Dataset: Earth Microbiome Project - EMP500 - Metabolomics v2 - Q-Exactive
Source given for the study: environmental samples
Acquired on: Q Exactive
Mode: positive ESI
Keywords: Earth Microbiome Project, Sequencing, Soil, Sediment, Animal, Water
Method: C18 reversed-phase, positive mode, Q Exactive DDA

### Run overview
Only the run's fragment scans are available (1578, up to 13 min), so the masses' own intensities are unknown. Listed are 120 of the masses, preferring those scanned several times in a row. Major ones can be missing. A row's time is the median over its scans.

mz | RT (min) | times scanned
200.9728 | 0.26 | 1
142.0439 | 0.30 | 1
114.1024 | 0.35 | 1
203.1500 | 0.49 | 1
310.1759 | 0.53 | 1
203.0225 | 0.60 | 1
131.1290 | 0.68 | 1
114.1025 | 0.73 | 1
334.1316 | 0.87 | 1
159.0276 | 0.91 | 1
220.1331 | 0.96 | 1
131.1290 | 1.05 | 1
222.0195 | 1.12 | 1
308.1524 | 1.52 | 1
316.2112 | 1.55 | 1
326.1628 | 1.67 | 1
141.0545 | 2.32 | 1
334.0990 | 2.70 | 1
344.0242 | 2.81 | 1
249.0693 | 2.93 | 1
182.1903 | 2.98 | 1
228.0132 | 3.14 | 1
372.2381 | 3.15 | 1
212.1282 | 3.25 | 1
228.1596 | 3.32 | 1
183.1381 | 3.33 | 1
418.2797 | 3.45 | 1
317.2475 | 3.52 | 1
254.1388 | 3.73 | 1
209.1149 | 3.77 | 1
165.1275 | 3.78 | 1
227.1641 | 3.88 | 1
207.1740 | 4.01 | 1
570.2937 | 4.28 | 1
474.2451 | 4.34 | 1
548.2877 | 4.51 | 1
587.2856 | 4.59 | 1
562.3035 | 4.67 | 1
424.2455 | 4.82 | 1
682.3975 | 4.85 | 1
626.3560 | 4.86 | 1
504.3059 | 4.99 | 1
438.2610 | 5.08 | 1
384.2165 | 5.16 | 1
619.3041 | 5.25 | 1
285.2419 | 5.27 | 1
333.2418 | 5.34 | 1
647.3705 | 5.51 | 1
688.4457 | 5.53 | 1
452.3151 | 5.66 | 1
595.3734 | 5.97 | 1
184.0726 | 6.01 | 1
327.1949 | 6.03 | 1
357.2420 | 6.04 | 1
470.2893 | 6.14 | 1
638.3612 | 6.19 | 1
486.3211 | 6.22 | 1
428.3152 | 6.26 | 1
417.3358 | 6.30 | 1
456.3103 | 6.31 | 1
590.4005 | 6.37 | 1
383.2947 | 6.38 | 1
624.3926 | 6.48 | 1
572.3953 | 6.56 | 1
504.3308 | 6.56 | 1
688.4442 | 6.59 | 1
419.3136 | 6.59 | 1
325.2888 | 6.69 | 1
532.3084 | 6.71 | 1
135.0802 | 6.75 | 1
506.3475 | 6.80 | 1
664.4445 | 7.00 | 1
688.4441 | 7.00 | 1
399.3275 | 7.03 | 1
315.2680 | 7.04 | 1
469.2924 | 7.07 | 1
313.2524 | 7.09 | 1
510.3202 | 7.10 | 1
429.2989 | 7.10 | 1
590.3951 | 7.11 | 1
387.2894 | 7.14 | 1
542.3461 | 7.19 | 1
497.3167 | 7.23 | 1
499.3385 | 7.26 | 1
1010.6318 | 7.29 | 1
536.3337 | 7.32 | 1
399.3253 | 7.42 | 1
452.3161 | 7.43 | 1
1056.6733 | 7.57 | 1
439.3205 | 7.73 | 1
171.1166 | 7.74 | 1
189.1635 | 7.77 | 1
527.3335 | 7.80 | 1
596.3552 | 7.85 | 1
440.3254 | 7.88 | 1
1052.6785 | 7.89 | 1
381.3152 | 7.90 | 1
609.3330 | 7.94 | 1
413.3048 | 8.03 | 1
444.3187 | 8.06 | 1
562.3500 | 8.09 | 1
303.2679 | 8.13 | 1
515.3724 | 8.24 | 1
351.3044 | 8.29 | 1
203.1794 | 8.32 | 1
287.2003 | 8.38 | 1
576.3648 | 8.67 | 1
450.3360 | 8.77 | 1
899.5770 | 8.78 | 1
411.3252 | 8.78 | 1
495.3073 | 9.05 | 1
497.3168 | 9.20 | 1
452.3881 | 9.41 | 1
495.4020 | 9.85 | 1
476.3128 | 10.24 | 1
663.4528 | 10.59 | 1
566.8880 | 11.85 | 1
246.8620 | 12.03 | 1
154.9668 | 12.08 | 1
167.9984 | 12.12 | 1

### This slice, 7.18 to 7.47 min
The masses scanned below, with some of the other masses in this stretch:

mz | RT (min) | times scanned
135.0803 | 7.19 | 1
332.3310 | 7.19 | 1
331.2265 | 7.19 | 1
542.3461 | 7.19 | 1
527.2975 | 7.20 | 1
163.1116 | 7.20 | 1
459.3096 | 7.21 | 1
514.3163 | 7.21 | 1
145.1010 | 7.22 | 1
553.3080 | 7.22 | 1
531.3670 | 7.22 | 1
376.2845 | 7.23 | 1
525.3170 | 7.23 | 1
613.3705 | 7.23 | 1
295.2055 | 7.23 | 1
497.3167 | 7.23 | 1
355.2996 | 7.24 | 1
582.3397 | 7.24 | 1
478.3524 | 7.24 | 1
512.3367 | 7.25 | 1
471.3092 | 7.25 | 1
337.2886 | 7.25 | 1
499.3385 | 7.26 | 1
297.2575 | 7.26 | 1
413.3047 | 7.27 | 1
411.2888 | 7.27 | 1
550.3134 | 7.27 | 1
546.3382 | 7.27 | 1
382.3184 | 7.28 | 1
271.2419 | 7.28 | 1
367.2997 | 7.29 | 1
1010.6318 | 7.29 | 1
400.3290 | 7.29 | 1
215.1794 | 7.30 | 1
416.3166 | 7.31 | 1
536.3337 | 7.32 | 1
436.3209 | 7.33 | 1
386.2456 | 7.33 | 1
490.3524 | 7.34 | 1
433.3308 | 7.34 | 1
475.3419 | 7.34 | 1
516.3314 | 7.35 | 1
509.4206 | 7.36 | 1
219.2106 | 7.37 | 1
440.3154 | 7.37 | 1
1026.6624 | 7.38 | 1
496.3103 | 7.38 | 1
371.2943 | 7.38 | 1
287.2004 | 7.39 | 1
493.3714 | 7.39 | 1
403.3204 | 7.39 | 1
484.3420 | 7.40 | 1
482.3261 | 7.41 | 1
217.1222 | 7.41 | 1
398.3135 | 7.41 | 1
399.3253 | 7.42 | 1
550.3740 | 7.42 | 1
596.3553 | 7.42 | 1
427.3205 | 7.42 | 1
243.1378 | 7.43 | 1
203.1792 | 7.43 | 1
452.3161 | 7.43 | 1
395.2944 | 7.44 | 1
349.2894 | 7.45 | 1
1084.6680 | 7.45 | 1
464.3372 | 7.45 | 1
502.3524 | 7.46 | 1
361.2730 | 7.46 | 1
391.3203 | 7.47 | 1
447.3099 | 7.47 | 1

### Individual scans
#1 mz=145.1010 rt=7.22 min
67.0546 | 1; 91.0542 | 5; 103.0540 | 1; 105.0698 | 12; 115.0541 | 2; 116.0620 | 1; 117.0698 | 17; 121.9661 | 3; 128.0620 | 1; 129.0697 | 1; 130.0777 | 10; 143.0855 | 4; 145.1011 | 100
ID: Composition C11H13+; not identified further. May be an in-source fragment. (p = 1.00).
Fragment ions: 91.0542 = C7H7+; 105.0698 = C8H9+; 115.0541 = C9H7+; 117.0698 = C9H9+; 129.0697 = C10H9+; 130.0777 = C10H10+•; 145.1011 = C11H13+ precursor

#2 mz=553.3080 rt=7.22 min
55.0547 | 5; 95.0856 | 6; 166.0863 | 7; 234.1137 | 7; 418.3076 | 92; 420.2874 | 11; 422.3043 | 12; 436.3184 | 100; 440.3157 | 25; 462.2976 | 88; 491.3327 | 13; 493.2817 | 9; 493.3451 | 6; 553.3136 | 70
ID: Fragments with one fitting formula: 166.0863 C9H12NO2+, 95.0856 C7H11+.

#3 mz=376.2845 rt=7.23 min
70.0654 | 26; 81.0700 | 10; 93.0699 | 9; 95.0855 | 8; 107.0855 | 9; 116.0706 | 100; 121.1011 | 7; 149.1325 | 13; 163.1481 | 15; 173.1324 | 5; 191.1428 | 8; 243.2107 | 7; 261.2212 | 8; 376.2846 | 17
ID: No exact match. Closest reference: FA 18:3 amide of norvaline ([M+H]+ 378.3003), shifted by -2.0157 (-H2). (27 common, 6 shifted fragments) Ion C23H38NO3+, neutral C23H37NO3. Suggests two fewer hydrogens (one more ring or double bond). Treat the relationship as a lead only.
Fragment ions: 70.0654 = C4H8N+; 81.0700 = C6H9+; 93.0699 = C7H9+; 95.0855 = C7H11+; 107.0855 = C8H11+; 116.0706 = C5H10NO2+; 149.1325 = C11H17+; 163.1481 = C12H19+; 173.1324 = C13H17+; 243.2107 = C18H27+; 261.2212 = C18H29O+; 376.2846 = C23H38NO3+ precursor

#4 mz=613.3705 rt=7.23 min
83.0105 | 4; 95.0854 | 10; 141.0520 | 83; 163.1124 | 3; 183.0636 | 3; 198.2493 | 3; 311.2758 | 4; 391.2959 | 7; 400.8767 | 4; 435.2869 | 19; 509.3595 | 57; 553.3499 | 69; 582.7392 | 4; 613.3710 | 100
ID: C34H54NaO8+; most likely C34H54O8 as [M+Na]+. No structure assigned. (p = 0.99).
Fragment ions: 83.0105 = C2H4NaO2+; 95.0854 = C7H11+; 141.0520 = C5H10NaO3+; 163.1124 = C11H15O+; 183.0636 = C7H12NaO4+; 391.2959 = C26H40NaO+; 435.2869 = C27H40NaO3+; 509.3595 = C31H50NaO4+; 553.3499 = C32H50NaO6+; 613.3710 = C34H54NaO8+ precursor

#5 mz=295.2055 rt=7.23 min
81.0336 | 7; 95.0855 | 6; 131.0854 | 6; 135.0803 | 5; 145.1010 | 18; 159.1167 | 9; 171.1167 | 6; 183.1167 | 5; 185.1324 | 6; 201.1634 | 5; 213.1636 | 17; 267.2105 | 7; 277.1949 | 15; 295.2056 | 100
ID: Composition C21H27O+; not identified further. (p = 1.00).
Fragment ions: 81.0336 = C5H5O+; 95.0855 = C7H11+; 131.0854 = C10H11+; 135.0803 = C9H11O+; 145.1010 = C11H13+; 159.1167 = C12H15+; 171.1167 = C13H15+; 183.1167 = C14H15+; 185.1324 = C14H17+; 201.1634 = C15H21+; 213.1636 = C16H21+; 267.2105 = C20H27+; 277.1949 = C21H25+; 295.2056 = C21H27O+ precursor

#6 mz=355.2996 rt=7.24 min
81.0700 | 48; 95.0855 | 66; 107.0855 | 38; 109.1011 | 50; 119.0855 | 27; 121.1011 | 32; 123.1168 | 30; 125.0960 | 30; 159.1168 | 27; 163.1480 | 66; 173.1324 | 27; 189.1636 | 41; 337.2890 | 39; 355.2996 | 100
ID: Composition C25H39O+; not identified further. (p = 0.99).
Fragment ions: 81.0700 = C6H9+; 95.0855 = C7H11+; 107.0855 = C8H11+; 109.1011 = C8H13+; 119.0855 = C9H11+; 125.0960 = C8H13O+; 159.1168 = C12H15+; 163.1480 = C12H19+; 173.1324 = C13H17+; 189.1636 = C14H21+; 337.2890 = C25H37+; 355.2996 = C25H39O+ precursor

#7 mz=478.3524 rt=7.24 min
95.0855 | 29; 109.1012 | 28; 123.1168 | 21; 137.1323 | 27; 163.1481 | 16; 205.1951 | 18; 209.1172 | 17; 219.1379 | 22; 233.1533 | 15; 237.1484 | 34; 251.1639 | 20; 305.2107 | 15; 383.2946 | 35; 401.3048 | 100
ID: Composition C28H48NO5+; not identified further. (p = 1.00).
Fragment ions: 95.0855 = C7H11+; 109.1012 = C8H13+; 137.1323 = C10H17+; 163.1481 = C12H19+; 205.1951 = C15H25+; 209.1172 = C12H17O3+; 219.1379 = C14H19O2+; 233.1533 = C15H21O2+; 237.1484 = C14H21O3+; 251.1639 = C15H23O3+; 305.2107 = C19H29O3+; 383.2946 = C26H39O2+; 401.3048 = C26H41O3+

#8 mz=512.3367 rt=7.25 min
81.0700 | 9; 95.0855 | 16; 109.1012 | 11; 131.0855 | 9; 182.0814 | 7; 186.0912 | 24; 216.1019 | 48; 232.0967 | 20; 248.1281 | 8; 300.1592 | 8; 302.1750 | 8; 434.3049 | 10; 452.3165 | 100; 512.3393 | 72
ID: Composition C31H46NO5+; not identified further. (p = 1.00).
Fragment ions: 81.0700 = C6H9+; 95.0855 = C7H11+; 109.1012 = C8H13+; 131.0855 = C10H11+; 182.0814 = C9H12NO3+; 186.0912 = C12H12NO+; 216.1019 = C13H14NO2+; 232.0967 = C13H14NO3+; 248.1281 = C14H18NO3+; 300.1592 = C18H22NO3+; 302.1750 = C18H24NO3+; 434.3049 = C29H40NO2+; 452.3165 = C29H42NO3+; 512.3393 = C31H46NO5+ precursor

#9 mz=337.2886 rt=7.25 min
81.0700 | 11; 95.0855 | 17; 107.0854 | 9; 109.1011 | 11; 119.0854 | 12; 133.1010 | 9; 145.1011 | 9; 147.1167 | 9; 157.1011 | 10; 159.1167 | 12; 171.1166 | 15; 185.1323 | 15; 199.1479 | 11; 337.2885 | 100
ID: Composition C25H37+; not identified further. This ion alone may not settle the call. (p = 0.97).
Fragment ions: 81.0700 = C6H9+; 95.0855 = C7H11+; 107.0854 = C8H11+; 109.1011 = C8H13+; 119.0854 = C9H11+; 145.1011 = C11H13+; 147.1167 = C11H15+; 157.1011 = C12H13+; 159.1167 = C12H15+; 171.1166 = C13H15+; 185.1323 = C14H17+; 199.1479 = C15H19+; 337.2885 = C25H37+ precursor

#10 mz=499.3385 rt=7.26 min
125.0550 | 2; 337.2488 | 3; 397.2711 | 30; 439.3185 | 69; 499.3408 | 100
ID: C29H48NaO5+; most likely C29H48O5 as [M+Na]+. No structure assigned. (p = 0.99).
Fragment ions: 337.2488 = C22H34NaO+; 397.2711 = C24H38NaO3+; 439.3185 = C27H44NaO3+; 499.3408 = C29H48NaO5+ precursor

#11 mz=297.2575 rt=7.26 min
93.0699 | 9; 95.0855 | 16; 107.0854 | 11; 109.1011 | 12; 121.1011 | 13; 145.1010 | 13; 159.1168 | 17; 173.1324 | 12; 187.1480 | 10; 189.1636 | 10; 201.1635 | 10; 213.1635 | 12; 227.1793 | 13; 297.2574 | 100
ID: Composition C22H33+; not identified further. (p = 0.92).
Fragment ions: 93.0699 = C7H9+; 95.0855 = C7H11+; 107.0854 = C8H11+; 109.1011 = C8H13+; 145.1010 = C11H13+; 159.1168 = C12H15+; 173.1324 = C13H17+; 187.1480 = C14H19+; 189.1636 = C14H21+; 201.1635 = C15H21+; 213.1635 = C16H21+; 227.1793 = C17H23+; 297.2574 = C22H33+ precursor

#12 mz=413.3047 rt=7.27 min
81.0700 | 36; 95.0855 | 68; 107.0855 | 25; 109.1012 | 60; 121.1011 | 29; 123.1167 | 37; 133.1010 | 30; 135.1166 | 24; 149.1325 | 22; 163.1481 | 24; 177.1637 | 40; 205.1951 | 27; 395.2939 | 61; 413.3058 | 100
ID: Composition C27H41O3+; not identified further. (p = 1.00).
Fragment ions: 81.0700 = C6H9+; 95.0855 = C7H11+; 107.0855 = C8H11+; 109.1012 = C8H13+; 149.1325 = C11H17+; 163.1481 = C12H19+; 177.1637 = C13H21+; 205.1951 = C15H25+; 395.2939 = C27H39O2+; 413.3058 = C27H41O3+ precursor

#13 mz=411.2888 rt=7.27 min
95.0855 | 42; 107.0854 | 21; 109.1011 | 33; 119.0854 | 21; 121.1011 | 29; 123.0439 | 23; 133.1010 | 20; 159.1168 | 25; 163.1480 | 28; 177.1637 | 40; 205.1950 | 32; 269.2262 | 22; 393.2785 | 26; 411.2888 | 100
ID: Composition C27H39O3+; not identified further. (p = 1.00).
Fragment ions: 95.0855 = C7H11+; 107.0854 = C8H11+; 109.1011 = C8H13+; 119.0854 = C9H11+; 123.0439 = C7H7O2+; 159.1168 = C12H15+; 163.1480 = C12H19+; 177.1637 = C13H21+; 205.1950 = C15H25+; 269.2262 = C20H29+; 393.2785 = C27H37O2+; 411.2888 = C27H39O3+ precursor

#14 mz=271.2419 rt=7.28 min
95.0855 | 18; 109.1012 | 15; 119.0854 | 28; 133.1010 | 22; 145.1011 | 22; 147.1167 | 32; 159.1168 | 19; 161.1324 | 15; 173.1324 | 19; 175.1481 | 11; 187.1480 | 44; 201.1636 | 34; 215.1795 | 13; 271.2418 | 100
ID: Composition C20H31+; not identified further. (p = 1.00).
Fragment ions: 95.0855 = C7H11+; 109.1012 = C8H13+; 119.0854 = C9H11+; 145.1011 = C11H13+; 147.1167 = C11H15+; 159.1168 = C12H15+; 161.1324 = C12H17+; 173.1324 = C13H17+; 175.1481 = C13H19+; 187.1480 = C14H19+; 201.1636 = C15H21+; 215.1795 = C16H23+; 271.2418 = C20H31+ precursor

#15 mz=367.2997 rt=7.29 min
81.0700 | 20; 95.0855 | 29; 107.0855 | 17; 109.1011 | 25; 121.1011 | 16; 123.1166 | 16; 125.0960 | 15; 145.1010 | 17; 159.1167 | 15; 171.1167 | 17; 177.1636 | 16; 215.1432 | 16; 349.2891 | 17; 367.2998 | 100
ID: Best ion formula, uncertain: C26H39O+. (p = 0.84).
Fragment ions: 81.0700 = C6H9+; 95.0855 = C7H11+; 107.0855 = C8H11+; 109.1011 = C8H13+; 125.0960 = C8H13O+; 145.1010 = C11H13+; 159.1167 = C12H15+; 171.1167 = C13H15+; 177.1636 = C13H21+; 215.1432 = C15H19O+; 349.2891 = C26H37+; 367.2998 = C26H39O+ precursor

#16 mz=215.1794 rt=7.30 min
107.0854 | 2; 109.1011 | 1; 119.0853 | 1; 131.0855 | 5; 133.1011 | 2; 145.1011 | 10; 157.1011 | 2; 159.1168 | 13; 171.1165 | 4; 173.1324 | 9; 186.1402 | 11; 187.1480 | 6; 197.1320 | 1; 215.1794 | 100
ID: Composition C16H23+; not identified further. (p = 1.00).
Fragment ions: 107.0854 = C8H11+; 109.1011 = C8H13+; 119.0853 = C9H11+; 131.0855 = C10H11+; 145.1011 = C11H13+; 157.1011 = C12H13+; 159.1168 = C12H15+; 171.1165 = C13H15+; 173.1324 = C13H17+; 186.1402 = C14H18+•; 187.1480 = C14H19+; 215.1794 = C16H23+ precursor

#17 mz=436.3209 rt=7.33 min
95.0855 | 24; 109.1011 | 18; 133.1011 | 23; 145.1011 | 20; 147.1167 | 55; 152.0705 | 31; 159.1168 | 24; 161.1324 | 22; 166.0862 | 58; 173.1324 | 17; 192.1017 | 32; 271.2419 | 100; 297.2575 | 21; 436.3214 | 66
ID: Best ion formula, uncertain: C29H42NO2+. May be an in-source fragment. (p = 0.85).
Fragment ions: 95.0855 = C7H11+; 109.1011 = C8H13+; 145.1011 = C11H13+; 147.1167 = C11H15+; 152.0705 = C8H10NO2+; 159.1168 = C12H15+; 161.1324 = C12H17+; 166.0862 = C9H12NO2+; 173.1324 = C13H17+; 192.1017 = C11H14NO2+; 271.2419 = C20H31+; 297.2575 = C22H33+; 436.3214 = C29H42NO2+ precursor

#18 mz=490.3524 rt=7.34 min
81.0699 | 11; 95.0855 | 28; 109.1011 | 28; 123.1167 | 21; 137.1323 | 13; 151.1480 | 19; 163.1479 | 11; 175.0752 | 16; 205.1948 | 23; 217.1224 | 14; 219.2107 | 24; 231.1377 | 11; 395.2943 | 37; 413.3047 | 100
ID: Composition C29H48NO5+; not identified further. (p = 1.00). Class: Prenol lipids.
Fragment ions: 81.0699 = C6H9+; 95.0855 = C7H11+; 109.1011 = C8H13+; 137.1323 = C10H17+; 151.1480 = C11H19+; 163.1479 = C12H19+; 175.0752 = C11H11O2+; 205.1948 = C15H25+; 217.1224 = C14H17O2+; 219.2107 = C16H27+; 231.1377 = C15H19O2+; 395.2943 = C27H39O2+; 413.3047 = C27H41O3+

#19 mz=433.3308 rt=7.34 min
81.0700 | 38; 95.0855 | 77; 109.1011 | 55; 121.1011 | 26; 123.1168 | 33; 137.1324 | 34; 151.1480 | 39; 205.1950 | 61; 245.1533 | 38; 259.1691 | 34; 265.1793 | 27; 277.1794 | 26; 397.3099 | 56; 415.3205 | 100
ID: Composition C27H45O4+; not identified further. (p = 1.00).
Fragment ions: 81.0700 = C6H9+; 95.0855 = C7H11+; 109.1011 = C8H13+; 137.1324 = C10H17+; 151.1480 = C11H19+; 205.1950 = C15H25+; 245.1533 = C16H21O2+; 259.1691 = C17H23O2+; 265.1793 = C16H25O3+; 277.1794 = C17H25O3+; 397.3099 = C27H41O2+; 415.3205 = C27H43O3+

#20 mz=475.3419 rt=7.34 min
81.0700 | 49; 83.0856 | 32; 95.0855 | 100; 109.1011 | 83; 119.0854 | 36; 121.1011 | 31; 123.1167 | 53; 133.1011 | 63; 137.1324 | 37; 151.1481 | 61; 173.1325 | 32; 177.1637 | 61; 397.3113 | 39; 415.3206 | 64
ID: Composition C29H47O5+; not identified further. (p = 1.00).
Fragment ions: 81.0700 = C6H9+; 83.0856 = C6H11+; 95.0855 = C7H11+; 109.1011 = C8H13+; 119.0854 = C9H11+; 137.1324 = C10H17+; 151.1481 = C11H19+; 173.1325 = C13H17+; 177.1637 = C13H21+; 415.3206 = C27H43O3+

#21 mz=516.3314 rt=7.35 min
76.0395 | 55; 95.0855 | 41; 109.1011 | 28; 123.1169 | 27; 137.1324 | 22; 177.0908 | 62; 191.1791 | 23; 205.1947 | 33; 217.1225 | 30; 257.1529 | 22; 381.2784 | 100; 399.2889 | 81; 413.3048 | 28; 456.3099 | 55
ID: Composition C30H46NO6+; not identified further. (p = 0.99).
Fragment ions: 76.0395 = C2H6NO2+; 95.0855 = C7H11+; 109.1011 = C8H13+; 137.1324 = C10H17+; 177.0908 = C11H13O2+; 191.1791 = C14H23+; 205.1947 = C15H25+; 217.1225 = C14H17O2+; 257.1529 = C17H21O2+; 381.2784 = C26H37O2+; 399.2889 = C26H39O3+; 413.3048 = C27H41O3+; 456.3099 = C28H42NO4+

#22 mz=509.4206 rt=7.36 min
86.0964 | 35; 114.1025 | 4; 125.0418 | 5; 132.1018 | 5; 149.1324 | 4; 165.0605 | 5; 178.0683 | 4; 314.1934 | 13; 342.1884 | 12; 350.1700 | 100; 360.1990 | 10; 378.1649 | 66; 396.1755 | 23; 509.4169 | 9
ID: Fragments with one fitting formula: 132.1018 C6H14NO2+, 86.0964 C5H12N+.

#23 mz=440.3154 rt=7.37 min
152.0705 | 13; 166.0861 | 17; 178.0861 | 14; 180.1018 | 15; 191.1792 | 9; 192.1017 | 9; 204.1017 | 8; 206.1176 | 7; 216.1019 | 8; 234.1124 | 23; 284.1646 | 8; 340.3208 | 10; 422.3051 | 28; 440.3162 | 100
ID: Composition C28H42NO3+; not identified further. (p = 0.99).
Fragment ions: 152.0705 = C8H10NO2+; 166.0861 = C9H12NO2+; 178.0861 = C10H12NO2+; 180.1018 = C10H14NO2+; 191.1792 = C14H23+; 192.1017 = C11H14NO2+; 204.1017 = C12H14NO2+; 206.1176 = C12H16NO2+; 216.1019 = C13H14NO2+; 234.1124 = C13H16NO3+; 284.1646 = C18H22NO2+; 422.3051 = C28H40NO2+; 440.3162 = C28H42NO3+ precursor

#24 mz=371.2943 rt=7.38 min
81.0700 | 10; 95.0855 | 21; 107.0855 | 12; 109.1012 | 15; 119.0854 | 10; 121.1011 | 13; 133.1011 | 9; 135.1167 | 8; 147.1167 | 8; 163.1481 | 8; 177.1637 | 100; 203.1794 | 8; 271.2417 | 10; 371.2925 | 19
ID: Composition C25H39O2+; not identified further. (p = 1.00). Class: Prenol lipids.
Fragment ions: 81.0700 = C6H9+; 95.0855 = C7H11+; 107.0855 = C8H11+; 109.1012 = C8H13+; 119.0854 = C9H11+; 147.1167 = C11H15+; 163.1481 = C12H19+; 177.1637 = C13H21+; 203.1794 = C15H23+; 271.2417 = C20H31+; 371.2925 = C25H39O2+ precursor

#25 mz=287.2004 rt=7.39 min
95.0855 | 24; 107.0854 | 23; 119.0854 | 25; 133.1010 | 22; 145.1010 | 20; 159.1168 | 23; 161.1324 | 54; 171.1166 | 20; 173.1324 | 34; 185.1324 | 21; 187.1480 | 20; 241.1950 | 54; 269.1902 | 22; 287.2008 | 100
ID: Composition C19H27O2+; not identified further. (p = 1.00).
Fragment ions: 95.0855 = C7H11+; 107.0854 = C8H11+; 119.0854 = C9H11+; 145.1010 = C11H13+; 159.1168 = C12H15+; 161.1324 = C12H17+; 171.1166 = C13H15+; 173.1324 = C13H17+; 185.1324 = C14H17+; 187.1480 = C14H19+; 241.1950 = C18H25+; 269.1902 = C19H25O+; 287.2008 = C19H27O2+ precursor

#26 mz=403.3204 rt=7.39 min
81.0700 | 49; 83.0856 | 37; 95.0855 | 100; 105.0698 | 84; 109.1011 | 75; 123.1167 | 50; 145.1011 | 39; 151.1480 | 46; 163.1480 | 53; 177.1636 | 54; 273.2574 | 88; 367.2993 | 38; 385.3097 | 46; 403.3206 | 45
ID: Composition C26H43O3+; not identified further. (p = 1.00).
Fragment ions: 81.0700 = C6H9+; 83.0856 = C6H11+; 95.0855 = C7H11+; 105.0698 = C8H9+; 109.1011 = C8H13+; 145.1011 = C11H13+; 151.1480 = C11H19+; 163.1480 = C12H19+; 177.1636 = C13H21+; 273.2574 = C20H33+; 367.2993 = C26H39O+; 385.3097 = C26H41O2+; 403.3206 = C26H43O3+ precursor

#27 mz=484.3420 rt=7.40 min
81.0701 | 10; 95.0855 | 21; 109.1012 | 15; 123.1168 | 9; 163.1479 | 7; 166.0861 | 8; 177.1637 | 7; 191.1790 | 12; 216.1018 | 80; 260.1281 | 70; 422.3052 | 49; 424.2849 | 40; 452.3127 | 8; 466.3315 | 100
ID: Composition C30H46NO4+; not identified further. (p = 0.99).
Fragment ions: 81.0701 = C6H9+; 95.0855 = C7H11+; 109.1012 = C8H13+; 163.1479 = C12H19+; 166.0861 = C9H12NO2+; 177.1637 = C13H21+; 191.1790 = C14H23+; 216.1018 = C13H14NO2+; 260.1281 = C15H18NO3+; 422.3052 = C28H40NO2+; 424.2849 = C27H38NO3+; 466.3315 = C30H44NO3+

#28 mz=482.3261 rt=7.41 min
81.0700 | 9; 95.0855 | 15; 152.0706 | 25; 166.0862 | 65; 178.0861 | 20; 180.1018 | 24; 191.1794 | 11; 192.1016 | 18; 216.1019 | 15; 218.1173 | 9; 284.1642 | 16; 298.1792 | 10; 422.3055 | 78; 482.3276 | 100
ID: Composition C30H44NO4+; not identified further. (p = 0.93).
Fragment ions: 81.0700 = C6H9+; 95.0855 = C7H11+; 152.0706 = C8H10NO2+; 166.0862 = C9H12NO2+; 178.0861 = C10H12NO2+; 180.1018 = C10H14NO2+; 191.1794 = C14H23+; 192.1016 = C11H14NO2+; 216.1019 = C13H14NO2+; 218.1173 = C13H16NO2+; 284.1642 = C18H22NO2+; 298.1792 = C19H24NO2+; 422.3055 = C28H40NO2+; 482.3276 = C30H44NO4+ precursor

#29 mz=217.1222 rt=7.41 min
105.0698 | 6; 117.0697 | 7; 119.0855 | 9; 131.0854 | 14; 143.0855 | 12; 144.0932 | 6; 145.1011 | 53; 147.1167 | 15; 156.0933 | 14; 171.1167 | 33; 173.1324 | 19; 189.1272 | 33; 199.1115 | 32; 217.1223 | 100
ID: Composition C14H17O2+; not identified further. (p = 1.00).
Fragment ions: 105.0698 = C8H9+; 117.0697 = C9H9+; 119.0855 = C9H11+; 131.0854 = C10H11+; 143.0855 = C11H11+; 144.0932 = C11H12+•; 145.1011 = C11H13+; 147.1167 = C11H15+; 156.0933 = C12H12+•; 171.1167 = C13H15+; 173.1324 = C13H17+; 189.1272 = C13H17O+; 199.1115 = C14H15O+; 217.1223 = C14H17O2+ precursor

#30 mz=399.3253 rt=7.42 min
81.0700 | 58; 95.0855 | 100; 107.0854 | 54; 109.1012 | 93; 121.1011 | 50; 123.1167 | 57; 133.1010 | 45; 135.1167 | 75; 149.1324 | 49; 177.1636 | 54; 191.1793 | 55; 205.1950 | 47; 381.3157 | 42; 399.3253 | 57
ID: Composition C27H43O2+; not identified further. (p = 1.00).
Fragment ions: 81.0700 = C6H9+; 95.0855 = C7H11+; 107.0854 = C8H11+; 109.1012 = C8H13+; 149.1324 = C11H17+; 177.1636 = C13H21+; 191.1793 = C14H23+; 205.1950 = C15H25+; 381.3157 = C27H41O+; 399.3253 = C27H43O2+ precursor

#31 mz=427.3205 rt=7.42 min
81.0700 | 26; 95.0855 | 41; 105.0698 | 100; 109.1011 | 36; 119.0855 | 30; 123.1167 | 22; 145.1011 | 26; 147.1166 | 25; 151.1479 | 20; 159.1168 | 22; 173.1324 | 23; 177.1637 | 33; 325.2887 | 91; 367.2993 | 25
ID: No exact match. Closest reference: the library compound, C=C(C)C1CCC2(COC(C)=O)CCC3(C)C(CCC4C5(C)CCC(=O)C(C)(C)C5CCC43C)C12 ([M+H]+ 483.3833), shifted by -56.0626 (-C4H8). 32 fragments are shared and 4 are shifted. That gives C28H42O3 ([M+H]+). Treat the relationship as a lead only.
Fragment ions: 81.0700 = C6H9+; 95.0855 = C7H11+; 105.0698 = C8H9+; 109.1011 = C8H13+; 119.0855 = C9H11+; 145.1011 = C11H13+; 147.1166 = C11H15+; 159.1168 = C12H15+; 173.1324 = C13H17+; 177.1637 = C13H21+; 367.2993 = C26H39O+

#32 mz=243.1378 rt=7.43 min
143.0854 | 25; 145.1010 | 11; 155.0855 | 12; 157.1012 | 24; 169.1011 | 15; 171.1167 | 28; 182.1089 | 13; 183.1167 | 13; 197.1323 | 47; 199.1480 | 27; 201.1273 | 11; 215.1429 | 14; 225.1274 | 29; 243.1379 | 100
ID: Composition C16H19O2+; not identified further. (p = 1.00).
Fragment ions: 143.0854 = C11H11+; 145.1010 = C11H13+; 155.0855 = C12H11+; 157.1012 = C12H13+; 169.1011 = C13H13+; 171.1167 = C13H15+; 182.1089 = C14H14+•; 183.1167 = C14H15+; 197.1323 = C15H17+; 199.1480 = C15H19+; 201.1273 = C14H17O+; 215.1429 = C15H19O+; 225.1274 = C16H17O+; 243.1379 = C16H19O2+ precursor

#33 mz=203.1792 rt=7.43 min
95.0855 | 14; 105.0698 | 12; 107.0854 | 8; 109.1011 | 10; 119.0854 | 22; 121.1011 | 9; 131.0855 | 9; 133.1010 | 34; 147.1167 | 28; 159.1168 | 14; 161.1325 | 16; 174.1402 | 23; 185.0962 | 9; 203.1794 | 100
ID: Composition C15H23+; not identified further. (p = 1.00).
Fragment ions: 95.0855 = C7H11+; 105.0698 = C8H9+; 107.0854 = C8H11+; 109.1011 = C8H13+; 119.0854 = C9H11+; 131.0855 = C10H11+; 147.1167 = C11H15+; 159.1168 = C12H15+; 161.1325 = C12H17+; 174.1402 = C13H18+•; 203.1794 = C15H23+ precursor

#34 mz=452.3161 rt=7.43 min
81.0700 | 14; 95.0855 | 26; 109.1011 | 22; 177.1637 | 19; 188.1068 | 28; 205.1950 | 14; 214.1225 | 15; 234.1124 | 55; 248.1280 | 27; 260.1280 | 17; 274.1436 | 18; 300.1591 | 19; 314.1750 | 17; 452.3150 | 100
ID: Best ion formula, uncertain: C29H42NO3+. (p = 0.83).
Fragment ions: 81.0700 = C6H9+; 95.0855 = C7H11+; 109.1011 = C8H13+; 177.1637 = C13H21+; 188.1068 = C12H14NO+; 205.1950 = C15H25+; 214.1225 = C14H16NO+; 234.1124 = C13H16NO3+; 248.1280 = C14H18NO3+; 260.1280 = C15H18NO3+; 274.1436 = C16H20NO3+; 300.1591 = C18H22NO3+; 314.1750 = C19H24NO3+; 452.3150 = C29H42NO3+ precursor

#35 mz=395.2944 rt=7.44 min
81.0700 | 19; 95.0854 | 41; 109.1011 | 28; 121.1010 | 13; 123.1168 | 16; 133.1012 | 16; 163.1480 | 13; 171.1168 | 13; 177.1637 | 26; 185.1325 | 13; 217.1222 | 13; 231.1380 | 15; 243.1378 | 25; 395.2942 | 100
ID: Composition C27H39O2+; not identified further. (p = 0.99).
Fragment ions: 81.0700 = C6H9+; 95.0854 = C7H11+; 109.1011 = C8H13+; 163.1480 = C12H19+; 171.1168 = C13H15+; 177.1637 = C13H21+; 185.1325 = C14H17+; 217.1222 = C14H17O2+; 231.1380 = C15H19O2+; 243.1378 = C16H19O2+; 395.2942 = C27H39O2+ precursor

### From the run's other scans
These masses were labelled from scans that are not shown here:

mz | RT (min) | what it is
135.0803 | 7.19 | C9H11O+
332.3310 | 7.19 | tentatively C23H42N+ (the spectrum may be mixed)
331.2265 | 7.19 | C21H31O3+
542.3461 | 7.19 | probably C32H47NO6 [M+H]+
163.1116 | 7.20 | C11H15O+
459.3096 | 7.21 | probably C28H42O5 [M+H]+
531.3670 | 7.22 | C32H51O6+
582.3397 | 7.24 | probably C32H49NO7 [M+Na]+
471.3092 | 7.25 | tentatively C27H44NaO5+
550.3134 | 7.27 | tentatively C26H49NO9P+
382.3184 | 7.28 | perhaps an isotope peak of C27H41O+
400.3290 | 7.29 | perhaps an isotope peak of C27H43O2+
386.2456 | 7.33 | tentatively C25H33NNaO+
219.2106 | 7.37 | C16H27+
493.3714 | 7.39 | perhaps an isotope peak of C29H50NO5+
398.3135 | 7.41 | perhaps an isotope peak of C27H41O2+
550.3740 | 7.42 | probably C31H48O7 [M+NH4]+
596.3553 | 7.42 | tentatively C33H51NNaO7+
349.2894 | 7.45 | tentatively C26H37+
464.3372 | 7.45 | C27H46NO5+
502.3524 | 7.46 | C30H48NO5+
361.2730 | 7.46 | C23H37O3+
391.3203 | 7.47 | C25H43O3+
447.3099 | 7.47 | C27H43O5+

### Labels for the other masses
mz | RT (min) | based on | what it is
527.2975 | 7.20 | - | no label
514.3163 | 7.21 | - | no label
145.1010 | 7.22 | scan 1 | C11H13+
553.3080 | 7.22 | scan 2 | no label
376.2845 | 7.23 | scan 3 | probably C23H37NO3 [M+H]+
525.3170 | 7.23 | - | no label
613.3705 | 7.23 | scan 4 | probably C34H54O8 [M+Na]+
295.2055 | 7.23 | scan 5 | C21H27O+
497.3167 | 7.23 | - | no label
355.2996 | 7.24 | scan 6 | C25H39O+
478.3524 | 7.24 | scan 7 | C28H48NO5+
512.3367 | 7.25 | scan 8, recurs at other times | C31H46NO5+ (perhaps background, or a peak's tail)
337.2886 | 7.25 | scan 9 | probably C25H37+
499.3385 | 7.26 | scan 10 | probably C29H48O5 [M+Na]+
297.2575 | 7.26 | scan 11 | C22H33+
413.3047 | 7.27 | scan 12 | C27H41O3+
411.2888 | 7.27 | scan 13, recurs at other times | C27H39O3+ (perhaps background, or a peak's tail)
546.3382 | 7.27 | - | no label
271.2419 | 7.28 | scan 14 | C20H31+
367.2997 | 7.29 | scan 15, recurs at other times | tentatively C26H39O+ (perhaps background, or a peak's tail)
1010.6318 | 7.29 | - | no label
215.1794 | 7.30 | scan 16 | C16H23+
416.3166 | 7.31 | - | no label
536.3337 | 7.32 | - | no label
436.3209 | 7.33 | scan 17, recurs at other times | tentatively C29H42NO2+ (perhaps background, or a peak's tail)
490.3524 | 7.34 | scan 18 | C29H48NO5+
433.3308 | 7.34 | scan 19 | C27H45O4+
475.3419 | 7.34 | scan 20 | C29H47O5+
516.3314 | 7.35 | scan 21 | C30H46NO6+
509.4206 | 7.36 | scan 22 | no label
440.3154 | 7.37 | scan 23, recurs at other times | C28H42NO3+ (perhaps background, or a peak's tail)
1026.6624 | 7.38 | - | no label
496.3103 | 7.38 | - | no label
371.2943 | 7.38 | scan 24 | C25H39O2+
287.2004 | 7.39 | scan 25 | C19H27O2+
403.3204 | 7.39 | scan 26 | C26H43O3+
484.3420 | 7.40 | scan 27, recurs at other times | C30H46NO4+ (perhaps background, or a peak's tail)
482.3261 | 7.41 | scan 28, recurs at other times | C30H44NO4+ (perhaps background, or a peak's tail)
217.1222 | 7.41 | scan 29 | C14H17O2+
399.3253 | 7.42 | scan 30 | C27H43O2+
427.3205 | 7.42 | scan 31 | probably C28H42O3 [M+H]+
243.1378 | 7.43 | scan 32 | C16H19O2+
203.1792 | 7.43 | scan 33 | C15H23+
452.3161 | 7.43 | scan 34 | tentatively C29H42NO3+
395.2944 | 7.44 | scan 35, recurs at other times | C27H39O2+ (perhaps background, or a peak's tail)
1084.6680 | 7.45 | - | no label